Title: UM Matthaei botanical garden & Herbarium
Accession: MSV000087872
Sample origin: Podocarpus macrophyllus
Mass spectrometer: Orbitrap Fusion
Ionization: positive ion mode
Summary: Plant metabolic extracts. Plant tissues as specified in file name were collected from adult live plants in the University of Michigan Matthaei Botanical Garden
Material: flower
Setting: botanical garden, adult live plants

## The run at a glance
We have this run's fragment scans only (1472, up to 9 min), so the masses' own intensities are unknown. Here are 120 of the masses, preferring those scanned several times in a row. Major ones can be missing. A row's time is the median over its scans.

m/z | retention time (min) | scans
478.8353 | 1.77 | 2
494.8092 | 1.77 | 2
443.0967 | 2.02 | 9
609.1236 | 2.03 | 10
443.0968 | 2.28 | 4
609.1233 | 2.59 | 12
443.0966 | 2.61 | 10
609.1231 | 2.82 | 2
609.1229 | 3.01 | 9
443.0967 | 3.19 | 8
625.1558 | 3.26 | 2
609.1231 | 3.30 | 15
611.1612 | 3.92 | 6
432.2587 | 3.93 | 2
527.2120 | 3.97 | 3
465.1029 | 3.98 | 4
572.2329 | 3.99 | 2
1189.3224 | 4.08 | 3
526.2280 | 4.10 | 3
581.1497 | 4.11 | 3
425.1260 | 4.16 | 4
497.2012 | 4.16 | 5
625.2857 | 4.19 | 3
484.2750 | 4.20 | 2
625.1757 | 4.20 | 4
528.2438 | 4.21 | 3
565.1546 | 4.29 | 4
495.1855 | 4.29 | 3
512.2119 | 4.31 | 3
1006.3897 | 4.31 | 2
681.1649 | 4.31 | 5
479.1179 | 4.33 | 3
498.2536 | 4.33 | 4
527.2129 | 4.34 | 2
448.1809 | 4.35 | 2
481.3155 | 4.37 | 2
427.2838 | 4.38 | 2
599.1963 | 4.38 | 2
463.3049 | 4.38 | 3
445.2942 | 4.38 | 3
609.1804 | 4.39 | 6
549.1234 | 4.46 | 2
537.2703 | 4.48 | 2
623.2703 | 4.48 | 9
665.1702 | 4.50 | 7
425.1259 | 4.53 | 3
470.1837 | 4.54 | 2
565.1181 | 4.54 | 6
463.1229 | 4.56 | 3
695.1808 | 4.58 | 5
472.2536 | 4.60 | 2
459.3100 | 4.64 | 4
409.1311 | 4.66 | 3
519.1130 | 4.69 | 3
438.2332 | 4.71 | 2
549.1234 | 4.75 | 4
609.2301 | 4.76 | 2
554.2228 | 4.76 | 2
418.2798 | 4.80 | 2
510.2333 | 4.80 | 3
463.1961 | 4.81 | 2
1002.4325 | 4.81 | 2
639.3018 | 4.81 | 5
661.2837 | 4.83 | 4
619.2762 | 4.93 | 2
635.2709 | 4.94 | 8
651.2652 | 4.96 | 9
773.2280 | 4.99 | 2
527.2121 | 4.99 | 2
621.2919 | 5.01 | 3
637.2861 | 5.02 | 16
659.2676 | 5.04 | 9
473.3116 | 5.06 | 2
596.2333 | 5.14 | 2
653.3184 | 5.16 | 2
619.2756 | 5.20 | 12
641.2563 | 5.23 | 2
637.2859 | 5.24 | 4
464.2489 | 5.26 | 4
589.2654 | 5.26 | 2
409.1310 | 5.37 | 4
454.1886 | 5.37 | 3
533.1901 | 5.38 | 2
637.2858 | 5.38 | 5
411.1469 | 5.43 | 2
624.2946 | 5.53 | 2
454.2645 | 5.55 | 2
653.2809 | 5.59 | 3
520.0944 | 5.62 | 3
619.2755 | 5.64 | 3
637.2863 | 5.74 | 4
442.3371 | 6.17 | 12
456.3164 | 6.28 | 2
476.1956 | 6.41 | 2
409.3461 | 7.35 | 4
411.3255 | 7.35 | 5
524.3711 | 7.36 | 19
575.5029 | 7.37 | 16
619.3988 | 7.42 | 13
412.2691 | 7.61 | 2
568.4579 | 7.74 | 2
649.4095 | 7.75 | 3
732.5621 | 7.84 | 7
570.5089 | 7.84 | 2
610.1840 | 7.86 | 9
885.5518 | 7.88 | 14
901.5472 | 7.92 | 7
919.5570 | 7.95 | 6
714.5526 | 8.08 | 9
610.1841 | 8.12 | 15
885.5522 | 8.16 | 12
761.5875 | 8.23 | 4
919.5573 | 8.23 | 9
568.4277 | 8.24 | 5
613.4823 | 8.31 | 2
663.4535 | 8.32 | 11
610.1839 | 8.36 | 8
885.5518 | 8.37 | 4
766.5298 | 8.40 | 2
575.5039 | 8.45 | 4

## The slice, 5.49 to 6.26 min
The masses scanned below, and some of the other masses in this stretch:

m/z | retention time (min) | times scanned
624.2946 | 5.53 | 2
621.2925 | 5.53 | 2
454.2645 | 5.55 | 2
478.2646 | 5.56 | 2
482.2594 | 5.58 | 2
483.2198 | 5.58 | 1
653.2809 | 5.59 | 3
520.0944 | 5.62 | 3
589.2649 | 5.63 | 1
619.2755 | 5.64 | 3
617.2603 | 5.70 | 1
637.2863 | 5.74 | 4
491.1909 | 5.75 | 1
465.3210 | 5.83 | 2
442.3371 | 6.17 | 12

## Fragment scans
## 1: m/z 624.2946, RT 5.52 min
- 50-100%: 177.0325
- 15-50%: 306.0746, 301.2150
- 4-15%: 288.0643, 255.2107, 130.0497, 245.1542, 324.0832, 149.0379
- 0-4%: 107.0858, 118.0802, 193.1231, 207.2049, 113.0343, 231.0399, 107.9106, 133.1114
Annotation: Best ion formula, uncertain: C30H46N3O9S+. Likely class: Carboxylic acids and derivatives.
Assigned peaks:
130.0497 C5H8NO3+
245.1542 C16H21O2+
255.2107 C19H27+
288.0643 C10H14N3O5S+
301.2150 C18H27N3O+•
306.0746 C10H16N3O6S+

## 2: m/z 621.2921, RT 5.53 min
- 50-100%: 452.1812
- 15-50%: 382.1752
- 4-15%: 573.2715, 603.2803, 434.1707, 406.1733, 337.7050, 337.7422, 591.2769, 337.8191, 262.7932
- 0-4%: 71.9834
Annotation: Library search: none. Formula candidates: C33H41N4O8+, score 0.09.

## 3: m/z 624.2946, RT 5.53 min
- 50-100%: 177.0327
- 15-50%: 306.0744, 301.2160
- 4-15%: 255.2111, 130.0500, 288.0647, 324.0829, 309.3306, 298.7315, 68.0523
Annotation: Best ion formula, uncertain: C30H46N3O9S+. Likely class: Carboxylic acids and derivatives.
Assigned peaks:
130.0500 C5H8NO3+
255.2111 C19H27+
301.2160 C20H29O2+
306.0744 C10H16N3O6S+
324.0829 C13H14N3O7+

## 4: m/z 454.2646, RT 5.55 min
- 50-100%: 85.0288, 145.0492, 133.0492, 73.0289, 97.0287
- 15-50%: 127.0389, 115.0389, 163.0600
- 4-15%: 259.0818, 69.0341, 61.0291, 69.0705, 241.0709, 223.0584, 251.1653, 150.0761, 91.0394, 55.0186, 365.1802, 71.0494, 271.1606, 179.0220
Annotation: Ion C20H40NO10+, likely [M+NH4]+ of C20H36O10; structure open. Likely class: Fatty Acyls.
Assigned peaks:
55.0186 C3H3O+
61.0291 C2H5O2+
69.0341 C4H5O+
69.0705 C5H9+
71.0494 C4H7O+
73.0289 C3H5O2+
85.0288 C4H5O2+
91.0394 C3H7O3+
97.0287 C5H5O2+
115.0389 C5H7O3+
127.0389 C6H7O3+
133.0492 C5H9O4+
145.0492 C6H9O4+
150.0761 C5H12NO4+
163.0600 C6H11O5+
241.0709 C11H13O6+
365.1802 C16H29O9+ (loss of C4H11NO)

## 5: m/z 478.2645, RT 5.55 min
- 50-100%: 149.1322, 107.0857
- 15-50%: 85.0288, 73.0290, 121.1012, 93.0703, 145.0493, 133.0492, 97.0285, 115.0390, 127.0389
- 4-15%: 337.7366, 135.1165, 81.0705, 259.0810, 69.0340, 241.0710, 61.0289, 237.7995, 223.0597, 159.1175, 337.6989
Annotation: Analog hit: [(1S,5R)-6,6-Dimethylbicyclo[3.1.1]hept-2-en-2-yl]methyl 6-O-alpha-L-arabinopyranosyl-beta-D-glucopyranoside | CC1(C)C2CC=C(COC3OC(COC4OCC(O)C(O)C4O)C(O)C(O)C3O)C1C2 | [M+NH4]+ | delta +14.0157 | +CH2. That gives C22H36O10 ([M+NH4]+). The formula is firmer than the structure.
Assigned peaks:
61.0289 C2H5O2+
69.0340 C4H5O+
73.0290 C3H5O2+
85.0288 C4H5O2+
93.0703 C7H9+
97.0285 C5H5O2+
107.0857 C8H11+
115.0390 C5H7O3+
121.1012 C9H13+
127.0389 C6H7O3+
133.0492 C5H9O4+
135.1165 C10H15+
145.0493 C6H9O4+
149.1322 C11H17+
223.0597 C11H11O5+
241.0710 C11H13O6+
259.0810 C11H15O7+

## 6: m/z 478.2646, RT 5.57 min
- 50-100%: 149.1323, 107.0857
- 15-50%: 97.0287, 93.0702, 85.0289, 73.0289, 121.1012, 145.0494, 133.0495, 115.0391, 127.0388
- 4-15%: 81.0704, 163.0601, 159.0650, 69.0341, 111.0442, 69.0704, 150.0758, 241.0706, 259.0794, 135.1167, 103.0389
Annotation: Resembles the [M+NH4]+ spectrum of [(1S,5R)-6,6-Dimethylbicyclo[3.1.1]hept-2-en-2-yl]methyl 6-O-alpha-L-arabinopyranosyl-beta-D-glucopyranoside (CC1(C)C2CC=C(COC3OC(COC4OCC(O)C(O)C4O)C(O)C(O)C3O)C1C2, m/z 464.2490); the precursor differs by +CH2. Likely C22H36O10, observed as [M+NH4]+. Likely change: one more CH2 (methylated form or homolog). The scaffold is a hypothesis.
Assigned peaks:
69.0341 C4H5O+
69.0704 C5H9+
73.0289 C3H5O2+
85.0289 C4H5O2+
93.0702 C7H9+
97.0287 C5H5O2+
107.0857 C8H11+
111.0442 C6H7O2+
115.0391 C5H7O3+
121.1012 C9H13+
127.0388 C6H7O3+
133.0495 C5H9O4+
135.1167 C10H15+
145.0494 C6H9O4+
149.1323 C11H17+
150.0758 C5H12NO4+
159.0650 C7H11O4+
163.0601 C6H11O5+
241.0706 C11H13O6+

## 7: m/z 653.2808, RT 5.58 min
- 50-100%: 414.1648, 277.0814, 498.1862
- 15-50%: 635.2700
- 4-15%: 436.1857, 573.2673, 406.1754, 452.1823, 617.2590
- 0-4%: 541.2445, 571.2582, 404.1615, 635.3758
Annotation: Best ion formula, uncertain: C33H41N4O10+. This ion alone may not settle the call.
Assigned peaks:
277.0814 C13H13N2O5+
406.1754 C23H24N3O4+
414.1648 C21H24N3O6+
436.1857 C24H26N3O5+
452.1823 C24H26N3O6+
498.1862 C25H28N3O8+ (loss of C8H13NO2)
617.2590 C33H37N4O8+ (loss of 2 H2O)
635.2700 C33H39N4O9+ (loss of H2O)

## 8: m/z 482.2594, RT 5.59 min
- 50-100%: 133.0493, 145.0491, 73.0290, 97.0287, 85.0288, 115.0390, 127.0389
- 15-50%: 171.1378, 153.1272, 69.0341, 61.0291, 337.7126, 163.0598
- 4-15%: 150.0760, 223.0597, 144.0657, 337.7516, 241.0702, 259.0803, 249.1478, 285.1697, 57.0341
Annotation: Ion C21H40NO11+, likely [M+NH4]+ of C21H36O11; structure open.
Assigned peaks:
57.0341 C3H5O+
61.0291 C2H5O2+
69.0341 C4H5O+
73.0290 C3H5O2+
85.0288 C4H5O2+
97.0287 C5H5O2+
115.0390 C5H7O3+
127.0389 C6H7O3+
133.0493 C5H9O4+
145.0491 C6H9O4+
150.0760 C5H12NO4+
153.1272 C10H17O+
163.0598 C6H11O5+
171.1378 C10H19O2+
223.0597 C11H11O5+
241.0702 C11H13O6+
249.1478 C15H21O3+
259.0803 C11H15O7+
285.1697 C15H25O5+ (loss of C6H15NO6)

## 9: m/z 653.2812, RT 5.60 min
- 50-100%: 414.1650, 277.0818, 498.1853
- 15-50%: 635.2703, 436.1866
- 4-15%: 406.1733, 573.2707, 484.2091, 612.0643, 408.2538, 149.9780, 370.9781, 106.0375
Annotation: Best ion formula, uncertain: C33H41N4O10+. This ion alone may not settle the call.
Assigned peaks:
277.0818 C13H13N2O5+
408.2538 C26H34NO3+
414.1650 C21H24N3O6+
436.1866 C24H26N3O5+
635.2703 C33H39N4O9+ (loss of H2O)

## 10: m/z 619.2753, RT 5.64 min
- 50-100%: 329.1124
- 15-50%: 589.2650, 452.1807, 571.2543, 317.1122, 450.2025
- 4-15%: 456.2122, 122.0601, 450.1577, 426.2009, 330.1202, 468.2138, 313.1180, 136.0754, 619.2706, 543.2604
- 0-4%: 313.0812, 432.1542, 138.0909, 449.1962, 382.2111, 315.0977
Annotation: Ion C33H39N4O8+, likely [M+H]+ of C33H38N4O8; structure open. This scan alone may not settle the call.
Assigned peaks:
122.0601 C7H8NO+
136.0754 C8H10NO+
313.1180 C17H17N2O4+
317.1122 C16H17N2O5+
329.1124 C17H17N2O5+
426.2009 C23H28N3O5+ (loss of C10H11NO3)
450.2025 C25H28N3O5+ (loss of C8H11NO3)
452.1807 C24H26N3O6+ (loss of C9H13NO2)
456.2122 C24H30N3O6+ (loss of C9H9NO2)
543.2604 C31H35N4O5+ (loss of C2H4O3)
571.2543 C32H35N4O6+ (loss of CH4O2)
589.2650 C32H37N4O7+ (loss of CH2O)
619.2706 C33H39N4O8+ precursor

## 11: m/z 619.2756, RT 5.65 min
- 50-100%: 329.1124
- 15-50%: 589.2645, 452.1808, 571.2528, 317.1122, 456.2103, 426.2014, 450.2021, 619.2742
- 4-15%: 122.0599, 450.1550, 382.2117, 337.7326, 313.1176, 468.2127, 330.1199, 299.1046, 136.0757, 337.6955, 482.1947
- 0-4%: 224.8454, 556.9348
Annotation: Ion C33H39N4O8+, likely [M+H]+ of C33H38N4O8; structure open. This scan alone may not settle the call.
Assigned peaks:
122.0599 C7H8NO+
136.0757 C8H10NO+
313.1176 C17H17N2O4+
317.1122 C16H17N2O5+
329.1124 C17H17N2O5+
382.2117 C22H28N3O3+
426.2014 C23H28N3O5+ (loss of C10H11NO3)
450.1550 C25H24NO7+ (loss of C8H15N3O)
450.2021 C25H28N3O5+ (loss of C8H11NO3)
452.1808 C24H26N3O6+ (loss of C9H13NO2)
468.2127 C25H30N3O6+ (loss of C8H9NO2)
589.2645 C32H37N4O7+ (loss of CH2O)
619.2742 C33H39N4O8+ precursor

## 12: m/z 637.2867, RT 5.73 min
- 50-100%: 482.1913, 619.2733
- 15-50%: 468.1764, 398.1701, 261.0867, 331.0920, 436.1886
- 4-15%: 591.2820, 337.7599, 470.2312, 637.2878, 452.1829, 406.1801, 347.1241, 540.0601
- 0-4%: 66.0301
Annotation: Best ion formula, uncertain: C33H41N4O9+. Likely class: Tetrapyrroles and derivatives.
Assigned peaks:
261.0867 C13H13N2O4+
331.0920 C16H15N2O6+
347.1241 C17H19N2O6+
398.1701 C21H24N3O5+
436.1886 C26H28O6+•
468.1764 C24H26N3O7+ (loss of C9H15NO2)
482.1913 C25H28N3O7+ (loss of C8H13NO2)
591.2820 C32H39N4O7+ (loss of CH2O2)
637.2878 C33H41N4O9+ precursor

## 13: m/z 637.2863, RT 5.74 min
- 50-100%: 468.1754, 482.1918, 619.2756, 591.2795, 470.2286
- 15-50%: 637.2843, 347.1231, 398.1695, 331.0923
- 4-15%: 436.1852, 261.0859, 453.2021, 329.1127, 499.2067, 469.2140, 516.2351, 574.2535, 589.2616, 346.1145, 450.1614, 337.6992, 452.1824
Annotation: Best ion formula, uncertain: C33H41N4O9+.
Assigned peaks:
329.1127 C17H17N2O5+
331.0923 C16H15N2O6+
347.1231 C17H19N2O6+
398.1695 C18H26N2O8+•
436.1852 C21H28N2O8+•
452.1824 C24H26N3O6+ (loss of C9H15NO3)
453.2021 C25H29N2O6+ (loss of C8H12N2O3)
468.1754 C24H26N3O7+ (loss of C9H15NO2)
469.2140 C32H27N3O+•
470.2286 C25H32N3O6+ (loss of C8H9NO3)
482.1918 C25H28N3O7+ (loss of C8H13NO2)
499.2067 C26H31N2O8+ (loss of C7H10N2O)
574.2535 C32H36N3O7+ (loss of CH5NO2)
591.2795 C32H39N4O7+ (loss of CH2O2)
619.2756 C33H39N4O8+ (loss of H2O)
637.2843 C33H41N4O9+ precursor

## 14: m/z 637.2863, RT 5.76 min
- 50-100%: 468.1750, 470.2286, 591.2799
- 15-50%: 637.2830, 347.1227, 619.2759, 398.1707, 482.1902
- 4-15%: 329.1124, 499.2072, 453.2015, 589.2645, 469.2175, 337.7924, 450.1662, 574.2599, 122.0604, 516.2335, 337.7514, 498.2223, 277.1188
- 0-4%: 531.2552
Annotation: Ion C33H41N4O9+, likely [M+H]+ of C33H40N4O9; structure open.
Assigned peaks:
122.0604 C7H8NO+
277.1188 C14H17N2O4+
329.1124 C17H17N2O5+
347.1227 C17H19N2O6+
398.1707 C21H24N3O5+
450.1662 C24H24N3O6+ (loss of C9H17NO3)
453.2015 C25H29N2O6+ (loss of C8H12N2O3)
468.1750 C24H26N3O7+ (loss of C9H15NO2)
469.2175 C22H33N2O9+ (loss of C11H8N2)
470.2286 C25H32N3O6+ (loss of C8H9NO3)
498.2223 C26H32N3O7+ (loss of C7H9NO2)
499.2072 C26H31N2O8+ (loss of C7H10N2O)
516.2335 C26H34N3O8+ (loss of C7H7NO)
589.2645 C32H37N4O7+ (loss of CH4O2)
591.2799 C32H39N4O7+ (loss of CH2O2)
619.2759 C33H39N4O8+ (loss of H2O)
637.2830 C33H41N4O9+ precursor

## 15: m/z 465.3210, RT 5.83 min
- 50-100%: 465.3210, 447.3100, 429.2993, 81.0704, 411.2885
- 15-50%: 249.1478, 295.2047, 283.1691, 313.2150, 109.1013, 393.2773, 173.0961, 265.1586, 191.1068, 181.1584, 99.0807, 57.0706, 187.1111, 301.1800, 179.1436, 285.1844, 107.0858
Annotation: Ion formula C27H45O6+; adduct and structure open.
Assigned peaks:
57.0706 C4H9+
81.0704 C6H9+
99.0807 C6H11O+
107.0858 C8H11+
109.1013 C8H13+
173.0961 C12H13O+
179.1436 C12H19O+
181.1584 C12H21O+
187.1111 C13H15O+
191.1068 C12H15O2+
249.1478 C15H21O3+
411.2885 C27H39O3+ (loss of 3 H2O)
429.2993 C27H41O4+ (loss of 2 H2O)
447.3100 C27H43O5+ (loss of H2O)
465.3210 C27H45O6+ precursor
Ranked candidates for C27H44O6 [M+H]+:
Ponasterone A, CC(C)CCC(O)C(C)(O)C1CCC2(O)C3=CC(=O)C4CC(O)C(O)CC4(C)C3CCC12C, p=47%
Ecdysone, CC(C(O)CCC(C)(C)O)C1CCC2(O)C3=CC(=O)C4CC(O)C(O)CC4(C)C3CCC12C, p=22%
CC(C)(O)CCC(O)C(C)(O)C1CCC2C3=CC(=O)C4CC(O)C(O)CC4(C)C3CCC21C, p=9%
not listed, p=22%

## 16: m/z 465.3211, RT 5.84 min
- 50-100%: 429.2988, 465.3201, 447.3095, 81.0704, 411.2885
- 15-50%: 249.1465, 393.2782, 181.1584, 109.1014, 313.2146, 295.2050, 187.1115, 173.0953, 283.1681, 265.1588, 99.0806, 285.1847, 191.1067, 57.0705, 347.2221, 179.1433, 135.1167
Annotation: Ion formula C27H45O6+; adduct and structure open.
Assigned peaks:
57.0705 C4H9+
81.0704 C6H9+
99.0806 C6H11O+
109.1014 C8H13+
135.1167 C10H15+
173.0953 C12H13O+
179.1433 C12H19O+
181.1584 C12H21O+
187.1115 C13H15O+
191.1067 C12H15O2+
347.2221 C21H31O4+ (loss of C6H14O2)
393.2782 C27H37O2+
411.2885 C27H39O3+ (loss of 3 H2O)
429.2988 C27H41O4+ (loss of 2 H2O)
447.3095 C27H43O5+ (loss of H2O)
465.3201 C27H45O6+ precursor
Ranked candidates for C27H44O6 [M+H]+:
Ponasterone A, CC(C)CCC(O)C(C)(O)C1CCC2(O)C3=CC(=O)C4CC(O)C(O)CC4(C)C3CCC12C, p=47%
Ecdysone, CC(C(O)CCC(C)(C)O)C1CCC2(O)C3=CC(=O)C4CC(O)C(O)CC4(C)C3CCC12C, p=22%
CC(C)(O)CCC(O)C(C)(O)C1CCC2C3=CC(=O)C4CC(O)C(O)CC4(C)C3CCC21C, p=9%
not listed, p=22%

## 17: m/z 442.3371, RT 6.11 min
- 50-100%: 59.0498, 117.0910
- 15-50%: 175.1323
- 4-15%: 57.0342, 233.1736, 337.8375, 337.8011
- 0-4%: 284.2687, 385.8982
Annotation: Likely PPG (7), CC(O)COC(C)COC(C)COC(C)COC(C)COC(C)COC(C)CO (C21H44O8, [M+NH4]+). Likely class: Organooxygen compounds.
Assigned peaks:
57.0342 C3H5O+
59.0498 C3H7O+
117.0910 C6H13O2+
175.1323 C9H19O3+
Ranked candidates for C21H44O8 [M+NH4]+:
PPG (7), CC(O)COC(C)COC(C)COC(C)COC(C)COC(C)COC(C)CO, p=85%
CC(O)COCC(C)OCC(C)OCC(C)OCC(C)OCC(C)OCC(C)O, p=3%
not listed, p=12%

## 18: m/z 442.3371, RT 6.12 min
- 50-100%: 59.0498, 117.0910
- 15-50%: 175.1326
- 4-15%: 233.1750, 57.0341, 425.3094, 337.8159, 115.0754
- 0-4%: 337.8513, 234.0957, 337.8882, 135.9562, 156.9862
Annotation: Likely PPG (7), CC(O)COC(C)COC(C)COC(C)COC(C)COC(C)COC(C)CO (C21H44O8, [M+NH4]+). Likely class: Organooxygen compounds.
Assigned peaks:
57.0341 C3H5O+
59.0498 C3H7O+
115.0754 C6H11O2+
117.0910 C6H13O2+
175.1326 C9H19O3+
233.1750 C12H25O4+
Ranked candidates for C21H44O8 [M+NH4]+:
PPG (7), CC(O)COC(C)COC(C)COC(C)COC(C)COC(C)COC(C)CO, p=86%
CC(O)COCC(C)OCC(C)OCC(C)OCC(C)OCC(C)OCC(C)O, p=3%
not listed, p=11%

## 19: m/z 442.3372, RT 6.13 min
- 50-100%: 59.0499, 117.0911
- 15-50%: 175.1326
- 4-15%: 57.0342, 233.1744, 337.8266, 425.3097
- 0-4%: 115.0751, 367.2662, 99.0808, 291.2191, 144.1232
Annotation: Likely PPG (7), CC(O)COC(C)COC(C)COC(C)COC(C)COC(C)COC(C)CO (C21H44O8, [M+NH4]+).
Assigned peaks:
57.0342 C3H5O+
59.0499 C3H7O+
117.0911 C6H13O2+
175.1326 C9H19O3+
233.1744 C12H25O4+
425.3097 C21H45O8+ (loss of NH3)
Ranked candidates for C21H44O8 [M+NH4]+:
PPG (7), CC(O)COC(C)COC(C)COC(C)COC(C)COC(C)COC(C)CO, p=86%
CC(O)COCC(C)OCC(C)OCC(C)OCC(C)OCC(C)OCC(C)O, p=3%
not listed, p=11%

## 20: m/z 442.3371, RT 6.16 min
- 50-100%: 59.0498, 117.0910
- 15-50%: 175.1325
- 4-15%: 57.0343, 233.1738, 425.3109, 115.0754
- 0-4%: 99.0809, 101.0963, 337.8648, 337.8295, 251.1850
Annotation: Likely PPG (7), CC(O)COC(C)COC(C)COC(C)COC(C)COC(C)COC(C)CO (C21H44O8, [M+NH4]+).
Assigned peaks:
57.0343 C3H5O+
59.0498 C3H7O+
115.0754 C6H11O2+
117.0910 C6H13O2+
175.1325 C9H19O3+
233.1738 C12H25O4+
425.3109 C21H45O8+ (loss of NH3)
Ranked candidates for C21H44O8 [M+NH4]+:
PPG (7), CC(O)COC(C)COC(C)COC(C)COC(C)COC(C)COC(C)CO, p=86%
CC(O)COCC(C)OCC(C)OCC(C)OCC(C)OCC(C)OCC(C)O, p=3%
not listed, p=11%

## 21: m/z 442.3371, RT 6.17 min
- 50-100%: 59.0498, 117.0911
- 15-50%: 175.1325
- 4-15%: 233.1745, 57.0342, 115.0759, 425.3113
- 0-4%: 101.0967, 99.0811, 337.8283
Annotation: Likely PPG (7), CC(O)COC(C)COC(C)COC(C)COC(C)COC(C)COC(C)CO (C21H44O8, [M+NH4]+).
Assigned peaks:
57.0342 C3H5O+
59.0498 C3H7O+
115.0759 C6H11O2+
117.0911 C6H13O2+
175.1325 C9H19O3+
233.1745 C12H25O4+
425.3113 C21H45O8+ (loss of NH3)
Ranked candidates for C21H44O8 [M+NH4]+:
PPG (7), CC(O)COC(C)COC(C)COC(C)COC(C)COC(C)COC(C)CO, p=86%
CC(O)COCC(C)OCC(C)OCC(C)OCC(C)OCC(C)OCC(C)O, p=3%
not listed, p=11%

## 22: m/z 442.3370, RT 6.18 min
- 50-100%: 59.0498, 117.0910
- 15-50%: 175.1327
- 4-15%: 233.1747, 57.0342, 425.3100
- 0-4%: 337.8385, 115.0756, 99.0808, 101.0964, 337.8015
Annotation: Likely PPG (7), CC(O)COC(C)COC(C)COC(C)COC(C)COC(C)COC(C)CO (C21H44O8, [M+NH4]+).
Assigned peaks:
57.0342 C3H5O+
59.0498 C3H7O+
117.0910 C6H13O2+
175.1327 C9H19O3+
233.1747 C12H25O4+
425.3100 C21H45O8+ (loss of NH3)
Ranked candidates for C21H44O8 [M+NH4]+:
PPG (7), CC(O)COC(C)COC(C)COC(C)COC(C)COC(C)COC(C)CO, p=86%
CC(O)COCC(C)OCC(C)OCC(C)OCC(C)OCC(C)OCC(C)O, p=3%
not listed, p=11%

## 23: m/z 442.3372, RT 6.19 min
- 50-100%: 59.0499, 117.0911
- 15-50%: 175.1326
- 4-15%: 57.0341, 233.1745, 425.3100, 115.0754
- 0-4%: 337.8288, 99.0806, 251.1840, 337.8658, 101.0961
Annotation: Likely PPG (7), CC(O)COC(C)COC(C)COC(C)COC(C)COC(C)COC(C)CO (C21H44O8, [M+NH4]+).
Assigned peaks:
57.0341 C3H5O+
59.0499 C3H7O+
115.0754 C6H11O2+
117.0911 C6H13O2+
175.1326 C9H19O3+
233.1745 C12H25O4+
425.3100 C21H45O8+ (loss of NH3)
Ranked candidates for C21H44O8 [M+NH4]+:
PPG (7), CC(O)COC(C)COC(C)COC(C)COC(C)COC(C)COC(C)CO, p=86%
CC(O)COCC(C)OCC(C)OCC(C)OCC(C)OCC(C)OCC(C)O, p=3%
not listed, p=11%

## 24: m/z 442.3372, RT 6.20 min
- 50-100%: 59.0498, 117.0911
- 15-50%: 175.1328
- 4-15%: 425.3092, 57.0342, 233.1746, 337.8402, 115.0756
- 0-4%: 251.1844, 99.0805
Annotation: Likely PPG (7), CC(O)COC(C)COC(C)COC(C)COC(C)COC(C)COC(C)CO (C21H44O8, [M+NH4]+). Likely class: Organooxygen compounds.
Assigned peaks:
57.0342 C3H5O+
59.0498 C3H7O+
115.0756 C6H11O2+
117.0911 C6H13O2+
175.1328 C9H19O3+
233.1746 C12H25O4+
Ranked candidates for C21H44O8 [M+NH4]+:
PPG (7), CC(O)COC(C)COC(C)COC(C)COC(C)COC(C)COC(C)CO, p=86%
CC(O)COCC(C)OCC(C)OCC(C)OCC(C)OCC(C)OCC(C)O, p=3%
not listed, p=11%

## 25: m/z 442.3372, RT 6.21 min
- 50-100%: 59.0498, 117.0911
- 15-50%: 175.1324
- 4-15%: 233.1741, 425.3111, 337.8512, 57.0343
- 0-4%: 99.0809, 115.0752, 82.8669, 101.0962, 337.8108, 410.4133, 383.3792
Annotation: Likely PPG (7), CC(O)COC(C)COC(C)COC(C)COC(C)COC(C)COC(C)CO (C21H44O8, [M+NH4]+).
Assigned peaks:
57.0343 C3H5O+
59.0498 C3H7O+
117.0911 C6H13O2+
175.1324 C9H19O3+
233.1741 C12H25O4+
425.3111 C21H45O8+ (loss of NH3)
Ranked candidates for C21H44O8 [M+NH4]+:
PPG (7), CC(O)COC(C)COC(C)COC(C)COC(C)COC(C)COC(C)CO, p=86%
CC(O)COCC(C)OCC(C)OCC(C)OCC(C)OCC(C)OCC(C)O, p=3%
not listed, p=11%

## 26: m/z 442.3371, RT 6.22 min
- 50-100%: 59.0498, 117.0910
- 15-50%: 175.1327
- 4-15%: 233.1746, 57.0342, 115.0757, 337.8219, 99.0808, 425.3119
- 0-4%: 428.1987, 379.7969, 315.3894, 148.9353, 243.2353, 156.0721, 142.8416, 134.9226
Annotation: Likely PPG (7), CC(O)COC(C)COC(C)COC(C)COC(C)COC(C)COC(C)CO (C21H44O8, [M+NH4]+). Likely class: Organooxygen compounds.
Assigned peaks:
57.0342 C3H5O+
59.0498 C3H7O+
99.0808 C6H11O+
115.0757 C6H11O2+
117.0910 C6H13O2+
175.1327 C9H19O3+
233.1746 C12H25O4+
425.3119 C21H45O8+ (loss of NH3)
Ranked candidates for C21H44O8 [M+NH4]+:
PPG (7), CC(O)COC(C)COC(C)COC(C)COC(C)COC(C)COC(C)CO, p=85%
CC(O)COCC(C)OCC(C)OCC(C)OCC(C)OCC(C)OCC(C)O, p=3%
not listed, p=12%

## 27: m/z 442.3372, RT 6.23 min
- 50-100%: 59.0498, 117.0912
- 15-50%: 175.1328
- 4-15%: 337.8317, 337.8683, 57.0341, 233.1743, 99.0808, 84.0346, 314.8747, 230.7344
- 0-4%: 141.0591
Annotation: Likely PPG (7), CC(O)COC(C)COC(C)COC(C)COC(C)COC(C)COC(C)CO (C21H44O8, [M+NH4]+).
Assigned peaks:
57.0341 C3H5O+
59.0498 C3H7O+
99.0808 C6H11O+
117.0912 C6H13O2+
175.1328 C9H19O3+
233.1743 C12H25O4+
Ranked candidates for C21H44O8 [M+NH4]+:
PPG (7), CC(O)COC(C)COC(C)COC(C)COC(C)COC(C)COC(C)CO, p=85%
CC(O)COCC(C)OCC(C)OCC(C)OCC(C)OCC(C)OCC(C)O, p=3%
not listed, p=12%

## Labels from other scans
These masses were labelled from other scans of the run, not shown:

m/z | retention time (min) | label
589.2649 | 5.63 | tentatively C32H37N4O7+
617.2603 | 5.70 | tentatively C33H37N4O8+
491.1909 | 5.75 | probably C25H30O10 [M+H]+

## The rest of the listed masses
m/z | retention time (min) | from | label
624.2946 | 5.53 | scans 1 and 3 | tentatively C30H46N3O9S+
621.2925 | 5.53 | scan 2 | unknown
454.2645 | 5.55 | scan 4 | probably C20H36O10 [M+NH4]+
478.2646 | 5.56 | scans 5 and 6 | probably C22H36O10 [M+NH4]+
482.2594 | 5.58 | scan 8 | probably C21H36O11 [M+NH4]+
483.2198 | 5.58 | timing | probably [M+Na]+ of the molecule that gives 478.2646 (C22H36O10)
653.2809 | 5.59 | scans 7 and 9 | tentatively C33H41N4O10+
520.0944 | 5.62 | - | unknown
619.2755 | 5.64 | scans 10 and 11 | probably C33H38N4O8 [M+H]+
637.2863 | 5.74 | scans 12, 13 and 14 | probably C33H40N4O9 [M+H]+
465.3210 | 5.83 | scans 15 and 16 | C27H45O6+
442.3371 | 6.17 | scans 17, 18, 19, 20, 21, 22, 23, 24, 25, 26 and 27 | likely PPG (7), C21H44O8 [M+NH4]+, usually a lab contaminant

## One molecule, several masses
- At 5.56 min, 2 masses probably come from one molecule, C22H36O10: 478.2646 [M+NH4]+ and 483.2198 [M+Na]+.